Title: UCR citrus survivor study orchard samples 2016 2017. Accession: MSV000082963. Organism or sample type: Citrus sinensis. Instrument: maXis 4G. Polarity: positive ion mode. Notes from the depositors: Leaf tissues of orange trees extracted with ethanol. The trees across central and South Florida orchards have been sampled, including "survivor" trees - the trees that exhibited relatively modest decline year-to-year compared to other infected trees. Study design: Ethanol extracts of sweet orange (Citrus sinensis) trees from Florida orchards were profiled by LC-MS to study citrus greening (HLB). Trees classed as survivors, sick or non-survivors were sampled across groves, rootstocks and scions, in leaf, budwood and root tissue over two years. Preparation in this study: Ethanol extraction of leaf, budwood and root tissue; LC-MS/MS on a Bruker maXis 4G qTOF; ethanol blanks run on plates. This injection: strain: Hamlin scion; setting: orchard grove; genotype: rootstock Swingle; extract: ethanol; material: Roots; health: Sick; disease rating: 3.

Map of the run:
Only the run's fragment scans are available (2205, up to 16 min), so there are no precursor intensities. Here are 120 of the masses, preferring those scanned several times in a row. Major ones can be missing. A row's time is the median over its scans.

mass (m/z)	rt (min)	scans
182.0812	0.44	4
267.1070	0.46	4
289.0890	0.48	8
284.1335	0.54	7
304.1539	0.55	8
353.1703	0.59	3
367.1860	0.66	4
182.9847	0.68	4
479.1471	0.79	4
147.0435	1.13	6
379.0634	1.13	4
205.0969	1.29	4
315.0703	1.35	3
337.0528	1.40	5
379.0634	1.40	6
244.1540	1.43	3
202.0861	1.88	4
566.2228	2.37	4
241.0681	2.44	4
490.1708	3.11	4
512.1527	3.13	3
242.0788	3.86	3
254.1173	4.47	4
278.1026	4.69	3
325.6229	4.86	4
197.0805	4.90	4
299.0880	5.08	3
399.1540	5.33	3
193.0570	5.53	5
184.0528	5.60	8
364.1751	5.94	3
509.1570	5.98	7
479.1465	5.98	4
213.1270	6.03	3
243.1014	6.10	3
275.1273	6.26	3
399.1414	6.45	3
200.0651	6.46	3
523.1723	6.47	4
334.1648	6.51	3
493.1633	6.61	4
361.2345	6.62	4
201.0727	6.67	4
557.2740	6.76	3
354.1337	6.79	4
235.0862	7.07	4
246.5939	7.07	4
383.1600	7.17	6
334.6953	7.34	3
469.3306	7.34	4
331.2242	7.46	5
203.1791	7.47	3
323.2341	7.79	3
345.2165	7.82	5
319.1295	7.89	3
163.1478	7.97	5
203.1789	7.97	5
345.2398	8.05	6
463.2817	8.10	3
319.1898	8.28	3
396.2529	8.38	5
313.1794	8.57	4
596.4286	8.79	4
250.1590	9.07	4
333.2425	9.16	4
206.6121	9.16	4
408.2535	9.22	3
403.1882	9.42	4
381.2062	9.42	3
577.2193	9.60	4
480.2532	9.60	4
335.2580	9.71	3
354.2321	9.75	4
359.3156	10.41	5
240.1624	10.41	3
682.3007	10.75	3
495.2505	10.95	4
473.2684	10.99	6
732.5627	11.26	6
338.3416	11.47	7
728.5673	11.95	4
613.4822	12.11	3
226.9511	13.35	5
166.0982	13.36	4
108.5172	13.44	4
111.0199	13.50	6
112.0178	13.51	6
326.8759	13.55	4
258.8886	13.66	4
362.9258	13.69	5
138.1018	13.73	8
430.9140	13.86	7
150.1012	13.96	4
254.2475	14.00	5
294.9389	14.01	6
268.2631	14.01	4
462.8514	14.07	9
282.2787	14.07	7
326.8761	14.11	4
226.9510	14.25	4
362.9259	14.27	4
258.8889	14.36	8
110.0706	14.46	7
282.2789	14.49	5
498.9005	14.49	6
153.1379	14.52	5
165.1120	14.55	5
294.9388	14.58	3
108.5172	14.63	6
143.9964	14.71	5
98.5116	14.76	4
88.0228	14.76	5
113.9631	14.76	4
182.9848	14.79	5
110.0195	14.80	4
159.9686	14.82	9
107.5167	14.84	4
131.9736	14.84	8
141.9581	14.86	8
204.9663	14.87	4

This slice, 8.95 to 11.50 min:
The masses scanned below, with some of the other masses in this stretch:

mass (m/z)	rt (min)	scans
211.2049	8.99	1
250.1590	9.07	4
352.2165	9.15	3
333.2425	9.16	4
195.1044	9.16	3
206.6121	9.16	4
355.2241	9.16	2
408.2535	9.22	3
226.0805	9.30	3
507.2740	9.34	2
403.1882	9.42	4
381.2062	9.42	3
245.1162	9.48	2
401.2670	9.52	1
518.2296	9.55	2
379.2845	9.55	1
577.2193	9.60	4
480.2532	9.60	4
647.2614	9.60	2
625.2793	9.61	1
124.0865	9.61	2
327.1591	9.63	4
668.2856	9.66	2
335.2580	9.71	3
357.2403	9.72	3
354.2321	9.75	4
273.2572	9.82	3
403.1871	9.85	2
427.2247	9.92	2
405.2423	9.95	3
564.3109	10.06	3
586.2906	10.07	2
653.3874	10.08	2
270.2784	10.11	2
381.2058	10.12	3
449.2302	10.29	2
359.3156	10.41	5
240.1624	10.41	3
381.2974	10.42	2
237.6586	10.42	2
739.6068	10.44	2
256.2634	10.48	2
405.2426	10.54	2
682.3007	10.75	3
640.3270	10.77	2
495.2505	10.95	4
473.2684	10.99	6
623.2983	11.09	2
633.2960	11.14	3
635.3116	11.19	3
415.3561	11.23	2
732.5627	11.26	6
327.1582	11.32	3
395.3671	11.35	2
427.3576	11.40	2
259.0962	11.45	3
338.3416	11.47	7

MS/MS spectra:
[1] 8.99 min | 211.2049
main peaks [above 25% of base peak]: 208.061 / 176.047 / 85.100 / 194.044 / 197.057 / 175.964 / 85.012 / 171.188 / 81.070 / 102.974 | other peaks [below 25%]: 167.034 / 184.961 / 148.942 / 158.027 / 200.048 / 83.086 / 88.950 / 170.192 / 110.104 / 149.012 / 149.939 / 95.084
Best ion formula, uncertain: C14H27O+. Another ion of the same compound would help confirm this. Much of the strong signal is not assigned to this ion.

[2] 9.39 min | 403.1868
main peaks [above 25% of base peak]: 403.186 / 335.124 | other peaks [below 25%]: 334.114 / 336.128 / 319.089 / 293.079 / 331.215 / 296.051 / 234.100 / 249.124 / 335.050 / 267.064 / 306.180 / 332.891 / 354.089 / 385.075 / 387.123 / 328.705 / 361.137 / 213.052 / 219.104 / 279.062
C24H28NaO4+; most likely C24H28O4 as [M+Na]+. No structure assigned. Confidence 0.91.
Chance of each structure for C24H28O4 [M+Na]+:
Ponfolin, C=CC(C)(C)Oc1c2c(c(C(C)(C)C=C)c3oc(=O)ccc13)OC(C)(C)C=C2 (0.25)
Clausarin, C=CC(C)(C)c1cc2c(O)c3c(c(C(C)(C)C=C)c2oc1=O)OC(C)(C)C=C3 (0.04)
something else (0.71)
Peak formulas, by exact mass:
249.124 C16H18NaO+
335.124 C19H20NaO4+
403.186 C24H28NaO4+ precursor

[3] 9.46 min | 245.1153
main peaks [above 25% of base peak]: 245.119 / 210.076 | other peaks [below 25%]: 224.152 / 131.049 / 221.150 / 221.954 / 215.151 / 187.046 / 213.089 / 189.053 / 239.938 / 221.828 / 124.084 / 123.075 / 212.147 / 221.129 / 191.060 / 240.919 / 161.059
Ion formula C15H17O3+; adduct and structure open. This scan alone may not settle the call.

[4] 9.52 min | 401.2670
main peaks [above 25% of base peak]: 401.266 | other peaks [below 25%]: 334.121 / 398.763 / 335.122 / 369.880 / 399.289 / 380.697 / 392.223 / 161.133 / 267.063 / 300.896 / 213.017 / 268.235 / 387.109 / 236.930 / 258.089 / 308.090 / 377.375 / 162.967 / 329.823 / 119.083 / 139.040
Ion formula C23H38NaO4+; adduct and structure open. Another ion of the same compound would help confirm this.

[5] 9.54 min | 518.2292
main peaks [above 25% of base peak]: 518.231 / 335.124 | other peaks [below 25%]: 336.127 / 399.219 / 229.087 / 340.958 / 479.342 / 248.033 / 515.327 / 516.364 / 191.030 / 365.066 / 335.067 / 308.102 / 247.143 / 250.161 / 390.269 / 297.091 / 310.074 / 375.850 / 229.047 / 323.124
Best ion formula, uncertain: C32H33NNaO4+. Another ion of the same compound would help confirm this. Confidence 0.71.
Peak formulas, by exact mass:
191.030 C8H8NaO4+
229.087 C14H13O3+
297.091 C21H13O2+
308.102 C20H15NNaO+
518.231 C32H33NNaO4+ precursor

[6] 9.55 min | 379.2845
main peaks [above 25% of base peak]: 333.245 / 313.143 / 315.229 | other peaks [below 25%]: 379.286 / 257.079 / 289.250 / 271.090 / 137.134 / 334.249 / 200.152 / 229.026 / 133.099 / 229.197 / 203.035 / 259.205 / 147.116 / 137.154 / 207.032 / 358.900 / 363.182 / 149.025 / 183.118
Best ion formula, uncertain: C23H39O4+.

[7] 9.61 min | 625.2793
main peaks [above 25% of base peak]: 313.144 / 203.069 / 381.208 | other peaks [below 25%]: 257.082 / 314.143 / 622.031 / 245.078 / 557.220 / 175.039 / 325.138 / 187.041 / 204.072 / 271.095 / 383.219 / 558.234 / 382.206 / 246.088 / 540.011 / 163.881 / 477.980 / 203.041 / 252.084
Ion formula C38H41O8+; adduct and structure open. Confidence 1.00. Likely class: Coumarins and derivatives.
Peak formulas, by exact mass:
175.039 C10H7O3+
203.069 C12H11O3+
245.078 C14H13O4+
257.082 C15H13O4+
271.095 C16H15O4+
313.144 C19H21O4+
381.208 C24H29O4+
383.219 C24H31O4+

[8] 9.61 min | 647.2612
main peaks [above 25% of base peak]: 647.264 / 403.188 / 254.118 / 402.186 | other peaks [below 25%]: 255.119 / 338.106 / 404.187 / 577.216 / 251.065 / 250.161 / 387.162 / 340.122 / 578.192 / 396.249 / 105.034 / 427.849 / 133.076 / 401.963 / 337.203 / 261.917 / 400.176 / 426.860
C38H40NaO8+; most likely C38H40O8 as [M+Na]+. No structure assigned. Confidence 0.91. Likely class: Coumarins and derivatives. This scan alone may not settle the call.
Chance of each structure for C38H40O8 [M+Na]+:
C=CC(C)(C)c1cc2c(OC3c4c(ccc5ccc(=O)oc45)OC(C)(C)C3O)c3c(c(C(C)(C)C=C)c2oc1=O)OC(C)(C)C=C3 (0.27)
something else (0.73)
Peak formulas, by exact mass:
105.034 C7H5O+
251.065 C14H12NaO3+
647.264 C38H40NaO8+ precursor

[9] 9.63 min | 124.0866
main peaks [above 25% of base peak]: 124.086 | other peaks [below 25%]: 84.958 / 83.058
Ion formula C6H10N3+; adduct and structure open. This scan alone may not settle the call.

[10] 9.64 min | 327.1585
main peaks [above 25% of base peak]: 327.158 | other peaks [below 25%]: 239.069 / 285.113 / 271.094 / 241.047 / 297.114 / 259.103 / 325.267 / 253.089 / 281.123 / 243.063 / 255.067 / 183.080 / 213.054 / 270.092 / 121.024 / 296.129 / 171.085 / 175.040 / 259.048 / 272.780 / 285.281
Ion formula C20H23O4+; adduct and structure open.

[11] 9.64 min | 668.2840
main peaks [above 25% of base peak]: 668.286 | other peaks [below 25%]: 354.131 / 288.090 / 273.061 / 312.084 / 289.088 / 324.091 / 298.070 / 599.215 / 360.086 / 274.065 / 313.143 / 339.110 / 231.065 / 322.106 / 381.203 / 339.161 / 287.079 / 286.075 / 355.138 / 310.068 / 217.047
C39H42NO9+; most likely C39H41NO9 as [M+H]+. No structure assigned. Confidence 0.84. Likely class: Quinolines and derivatives. This scan alone may not settle the call.
Chance of each structure for C39H41NO9 [M+H]+:
C=CC(C)(C)c1cc2c(O)c3c(c(C(C)(C)C=C)c2oc1=O)OC(C)(C)CC3c1c(OC)cc(O)c2c(=O)c3ccc(O)c(OC)c3[nH]c12 (0.15)
something else (0.85)
Peak formulas, by exact mass:
217.047 C12H9O4+
231.065 C13H11O4+
273.061 C11H13O8+
298.070 C16H12NO5+
312.084 C17H14NO5+
313.143 C19H21O4+
322.106 C19H16NO4+
354.131 C20H20NO5+
355.138 C17H23O8+
360.086 C21H14NO5+
381.203 C24H29O4+
668.286 C39H42NO9+ precursor

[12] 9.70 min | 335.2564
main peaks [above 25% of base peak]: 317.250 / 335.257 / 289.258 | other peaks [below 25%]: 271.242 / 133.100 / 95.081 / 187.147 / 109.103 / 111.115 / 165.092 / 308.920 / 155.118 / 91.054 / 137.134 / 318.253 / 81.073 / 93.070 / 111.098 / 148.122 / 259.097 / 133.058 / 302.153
Best ion formula, uncertain: C21H35O3+.

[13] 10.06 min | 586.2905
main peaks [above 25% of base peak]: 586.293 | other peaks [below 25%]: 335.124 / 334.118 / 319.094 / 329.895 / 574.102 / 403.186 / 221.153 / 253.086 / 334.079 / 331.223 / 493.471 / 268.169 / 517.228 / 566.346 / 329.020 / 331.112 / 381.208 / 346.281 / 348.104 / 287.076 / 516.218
Candidate ion formulas, none certain: C30H46NNaO7P+, score 0.19. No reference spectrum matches.

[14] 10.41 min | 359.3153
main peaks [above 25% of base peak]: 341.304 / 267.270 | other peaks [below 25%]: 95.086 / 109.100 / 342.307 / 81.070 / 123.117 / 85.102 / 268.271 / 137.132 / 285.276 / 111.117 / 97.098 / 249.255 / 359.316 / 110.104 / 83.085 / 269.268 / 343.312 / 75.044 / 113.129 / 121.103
Ion formula C21H43O4+; adduct and structure open. Confidence 1.00. Likely class: Glycerolipids.
Peak formulas, by exact mass:
81.070 C6H9+
83.085 C6H11+
85.102 C6H13+
95.086 C7H11+
109.100 C8H13+
111.117 C8H15+
123.117 C9H15+
137.132 C10H17+
249.255 C18H33+
285.276 C18H37O2+
341.304 C21H41O3+
359.316 C21H43O4+ precursor

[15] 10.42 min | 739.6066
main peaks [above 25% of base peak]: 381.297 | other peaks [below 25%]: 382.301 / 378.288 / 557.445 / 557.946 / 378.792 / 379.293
Ion formula C42H84NaO8+; adduct and structure open. Confidence 0.97.

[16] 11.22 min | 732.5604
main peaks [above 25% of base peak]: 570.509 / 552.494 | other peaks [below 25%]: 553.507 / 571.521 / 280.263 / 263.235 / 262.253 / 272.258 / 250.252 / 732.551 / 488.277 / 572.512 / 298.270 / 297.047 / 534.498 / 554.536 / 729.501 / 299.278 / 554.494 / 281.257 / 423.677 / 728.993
C40H78NO10+; most likely C40H77NO10 as [M+H]+. No structure assigned. Confidence 0.93. Likely class: Sphingolipids.
Peak formulas, by exact mass:
250.252 C17H32N+
262.253 C18H32N+
263.235 C18H31O+
272.258 C16H34NO2+
280.263 C18H34NO+
552.494 C34H66NO4+
554.494 C37H64NO2+
570.509 C34H68NO5+
732.551 C40H78NO10+ precursor

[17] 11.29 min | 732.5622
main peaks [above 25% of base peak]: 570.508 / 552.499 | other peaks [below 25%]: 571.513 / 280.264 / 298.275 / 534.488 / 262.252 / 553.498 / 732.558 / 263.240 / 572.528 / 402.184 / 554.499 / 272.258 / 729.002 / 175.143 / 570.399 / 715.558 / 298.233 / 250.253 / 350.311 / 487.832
C40H78NO10+; most likely C40H77NO10 as [M+H]+. No structure assigned. Confidence 0.94. Likely class: Sphingolipids.
Peak formulas, by exact mass:
262.252 C18H32N+
280.264 C18H34NO+
298.275 C18H36NO2+
534.488 C34H64NO3+
552.499 C34H66NO4+
553.498 C38H65O2+
570.508 C34H68NO5+
572.528 C34H70NO5+
732.558 C40H78NO10+ precursor

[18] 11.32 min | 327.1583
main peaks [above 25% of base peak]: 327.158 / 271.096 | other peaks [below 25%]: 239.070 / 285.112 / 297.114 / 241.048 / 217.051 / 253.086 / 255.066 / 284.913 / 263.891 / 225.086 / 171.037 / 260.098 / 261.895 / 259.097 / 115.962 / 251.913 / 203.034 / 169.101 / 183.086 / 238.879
Ion formula C20H23O4+; adduct and structure open. Confidence 0.93.
Chance of each structure for C20H22O4 [M+H]+:
Dentatin, C=CC(C)(C)c1c2c(c(OC)c3ccc(=O)oc13)C=CC(C)(C)O2 (0.23)
COc1cc(C=Cc2cc(O)c(CC=C(C)C)c(O)c2)ccc1O (0.08)
C=CCc1cc(O)c(O)c(-c2cc(CC=C)cc(OC)c2OC)c1 (0.06)
C=CCc1cc(O)c(-c2c(O)cc(CC=C)cc2OC)c(OC)c1 (0.03)
something else (0.60)
Peak formulas, by exact mass:
169.101 C13H13+
203.034 C11H7O4+
239.070 C15H11O3+
241.048 C14H9O4+
253.086 C16H13O3+
255.066 C15H11O4+
259.097 C15H15O4+
271.096 C16H15O4+
285.112 C17H17O4+
297.114 C18H17O4+
327.158 C20H23O4+ precursor

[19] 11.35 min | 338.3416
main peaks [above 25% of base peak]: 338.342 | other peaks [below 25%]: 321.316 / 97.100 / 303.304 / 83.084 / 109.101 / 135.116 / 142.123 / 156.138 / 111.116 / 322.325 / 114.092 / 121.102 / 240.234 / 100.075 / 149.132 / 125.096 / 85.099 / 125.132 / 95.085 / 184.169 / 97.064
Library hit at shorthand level: FA 22:1 amide | C22H43NO | [M+H]+. Compound class: fatty acid amide.
Peak formulas, by exact mass:
83.084 C6H11+
95.085 C7H11+
97.064 C6H9O+
97.100 C7H13+
100.075 C5H10NO+
109.101 C8H13+
111.116 C8H15+
114.092 C6H12NO+
121.102 C9H13+
125.096 C8H13O+
125.132 C9H17+
135.116 C10H15+
142.123 C8H16NO+
149.132 C11H17+
156.138 C9H18NO+
184.169 C11H22NO+
303.304 C22H39+
321.316 C22H41O+
338.342 C22H44NO+ precursor

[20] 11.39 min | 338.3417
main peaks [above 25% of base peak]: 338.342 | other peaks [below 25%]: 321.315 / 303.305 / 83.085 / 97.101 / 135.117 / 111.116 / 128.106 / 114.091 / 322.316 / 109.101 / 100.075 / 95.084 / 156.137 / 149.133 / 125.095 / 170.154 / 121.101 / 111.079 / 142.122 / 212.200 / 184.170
FA 22:1 amide, C22H43NO, [M+H]+ (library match). Belongs to fatty acid amide.
Peak formulas, by exact mass:
83.085 C6H11+
95.084 C7H11+
97.101 C7H13+
100.075 C5H10NO+
109.101 C8H13+
111.079 C7H11O+
111.116 C8H15+
114.091 C6H12NO+
121.101 C9H13+
125.095 C8H13O+
128.106 C7H14NO+
135.117 C10H15+
142.122 C8H16NO+
149.133 C11H17+
156.137 C9H18NO+
170.154 C10H20NO+
184.170 C11H22NO+
212.200 C13H26NO+
303.305 C22H39+
321.315 C22H41O+
338.342 C22H44NO+ precursor

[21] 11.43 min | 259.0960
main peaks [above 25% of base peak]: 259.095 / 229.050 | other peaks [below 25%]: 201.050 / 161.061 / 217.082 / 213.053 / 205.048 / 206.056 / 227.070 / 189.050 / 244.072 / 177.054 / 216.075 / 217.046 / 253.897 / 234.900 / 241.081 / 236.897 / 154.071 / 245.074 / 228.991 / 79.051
Ion formula C15H15O4+; adduct and structure open. Confidence 0.99.
Chance of each structure for C15H14O4 [M+H]+:
Xanthoxyletin, COc1c2c(cc3oc(=O)ccc13)OC(C)(C)C=C2 (0.16)
5-Methoxyseselin, COc1cc2c(c3oc(=O)ccc13)C=CC(C)(C)O2 (0.06)
Alloxanthoxyletin, COc1cc2oc(=O)ccc2c2c1C=CC(C)(C)O2 (0.04)
something else (0.74)
Peak formulas, by exact mass:
177.054 C10H9O3+
205.048 C11H9O4+
213.053 C13H9O3+
227.070 C14H11O3+
229.050 C13H9O4+
259.095 C15H15O4+ precursor

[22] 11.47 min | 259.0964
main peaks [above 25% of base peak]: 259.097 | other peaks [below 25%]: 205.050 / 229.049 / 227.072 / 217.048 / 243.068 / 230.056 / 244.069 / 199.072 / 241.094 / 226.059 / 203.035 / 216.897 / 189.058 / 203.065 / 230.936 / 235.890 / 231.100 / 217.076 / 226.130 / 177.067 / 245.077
Ion formula C15H15O4+; adduct and structure open. Confidence 1.00.
Peak formulas, by exact mass:
203.035 C11H7O4+
205.050 C11H9O4+
217.048 C12H9O4+
227.072 C14H11O3+
229.049 C13H9O4+
231.100 C14H15O3+
259.097 C15H15O4+ precursor

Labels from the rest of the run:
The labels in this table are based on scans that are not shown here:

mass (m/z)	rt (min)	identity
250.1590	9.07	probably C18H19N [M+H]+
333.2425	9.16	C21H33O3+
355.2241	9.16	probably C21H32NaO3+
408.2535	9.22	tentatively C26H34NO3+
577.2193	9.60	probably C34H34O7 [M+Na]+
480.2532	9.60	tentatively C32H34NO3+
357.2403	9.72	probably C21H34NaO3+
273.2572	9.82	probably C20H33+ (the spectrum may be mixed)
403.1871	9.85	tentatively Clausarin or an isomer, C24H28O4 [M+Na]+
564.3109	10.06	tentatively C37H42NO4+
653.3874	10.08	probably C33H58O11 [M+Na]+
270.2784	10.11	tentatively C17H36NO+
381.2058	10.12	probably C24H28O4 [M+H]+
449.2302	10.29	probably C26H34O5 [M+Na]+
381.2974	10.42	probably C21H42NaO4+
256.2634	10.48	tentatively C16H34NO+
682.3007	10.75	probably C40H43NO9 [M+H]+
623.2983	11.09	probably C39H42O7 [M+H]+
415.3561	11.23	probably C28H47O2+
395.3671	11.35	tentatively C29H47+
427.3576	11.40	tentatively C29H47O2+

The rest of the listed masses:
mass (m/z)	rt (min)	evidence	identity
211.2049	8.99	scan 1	tentatively C14H27O+ (the spectrum may be mixed)
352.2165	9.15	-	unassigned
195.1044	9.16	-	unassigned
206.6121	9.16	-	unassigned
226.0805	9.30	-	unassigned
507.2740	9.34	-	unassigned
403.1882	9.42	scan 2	probably C24H28O4 [M+Na]+
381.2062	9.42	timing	probably [M+H]+ of the molecule that gives 403.1882 (C24H28O4)
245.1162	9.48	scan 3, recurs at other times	probably C15H17O3+ (perhaps background, or a peak's tail)
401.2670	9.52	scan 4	probably C23H38NaO4+
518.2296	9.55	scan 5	tentatively C32H33NNaO4+
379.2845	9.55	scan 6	tentatively C23H39O4+
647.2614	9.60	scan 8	probably C38H40O8 [M+Na]+
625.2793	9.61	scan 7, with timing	probably [M+H]+ of the molecule that gives 647.2614 (C38H40O8)
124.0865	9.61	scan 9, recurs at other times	probably C6H10N3+ (perhaps background, or a peak's tail)
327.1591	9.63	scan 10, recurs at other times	probably C20H23O4+ (perhaps background, or a peak's tail)
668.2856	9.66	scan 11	probably C39H41NO9 [M+H]+
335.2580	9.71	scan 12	tentatively C21H35O3+
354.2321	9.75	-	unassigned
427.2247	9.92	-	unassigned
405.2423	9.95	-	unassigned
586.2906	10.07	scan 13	unassigned
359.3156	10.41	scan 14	C21H43O4+
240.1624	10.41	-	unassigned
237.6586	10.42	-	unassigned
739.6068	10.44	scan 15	C42H84NaO8+
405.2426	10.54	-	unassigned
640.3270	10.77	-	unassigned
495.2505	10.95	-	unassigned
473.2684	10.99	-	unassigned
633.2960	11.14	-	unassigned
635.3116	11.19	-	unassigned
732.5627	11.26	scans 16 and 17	probably C40H77NO10 [M+H]+
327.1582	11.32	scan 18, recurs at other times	C20H23O4+ (perhaps background, or a peak's tail)
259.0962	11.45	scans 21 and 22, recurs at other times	C15H15O4+ (perhaps background, or a peak's tail)
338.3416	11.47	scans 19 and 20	putatively FA 22:1 amide, C22H43NO [M+H]+, usually a lab contaminant

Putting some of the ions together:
- At 9.42 min, 2 masses probably come from one molecule, C24H28O4: 403.1882 [M+Na]+ and 381.2062 [M+H]+.
- At 9.60 min, 2 masses probably come from one molecule, C38H40O8: 647.2614 [M+Na]+ and 625.2793 [M+H]+.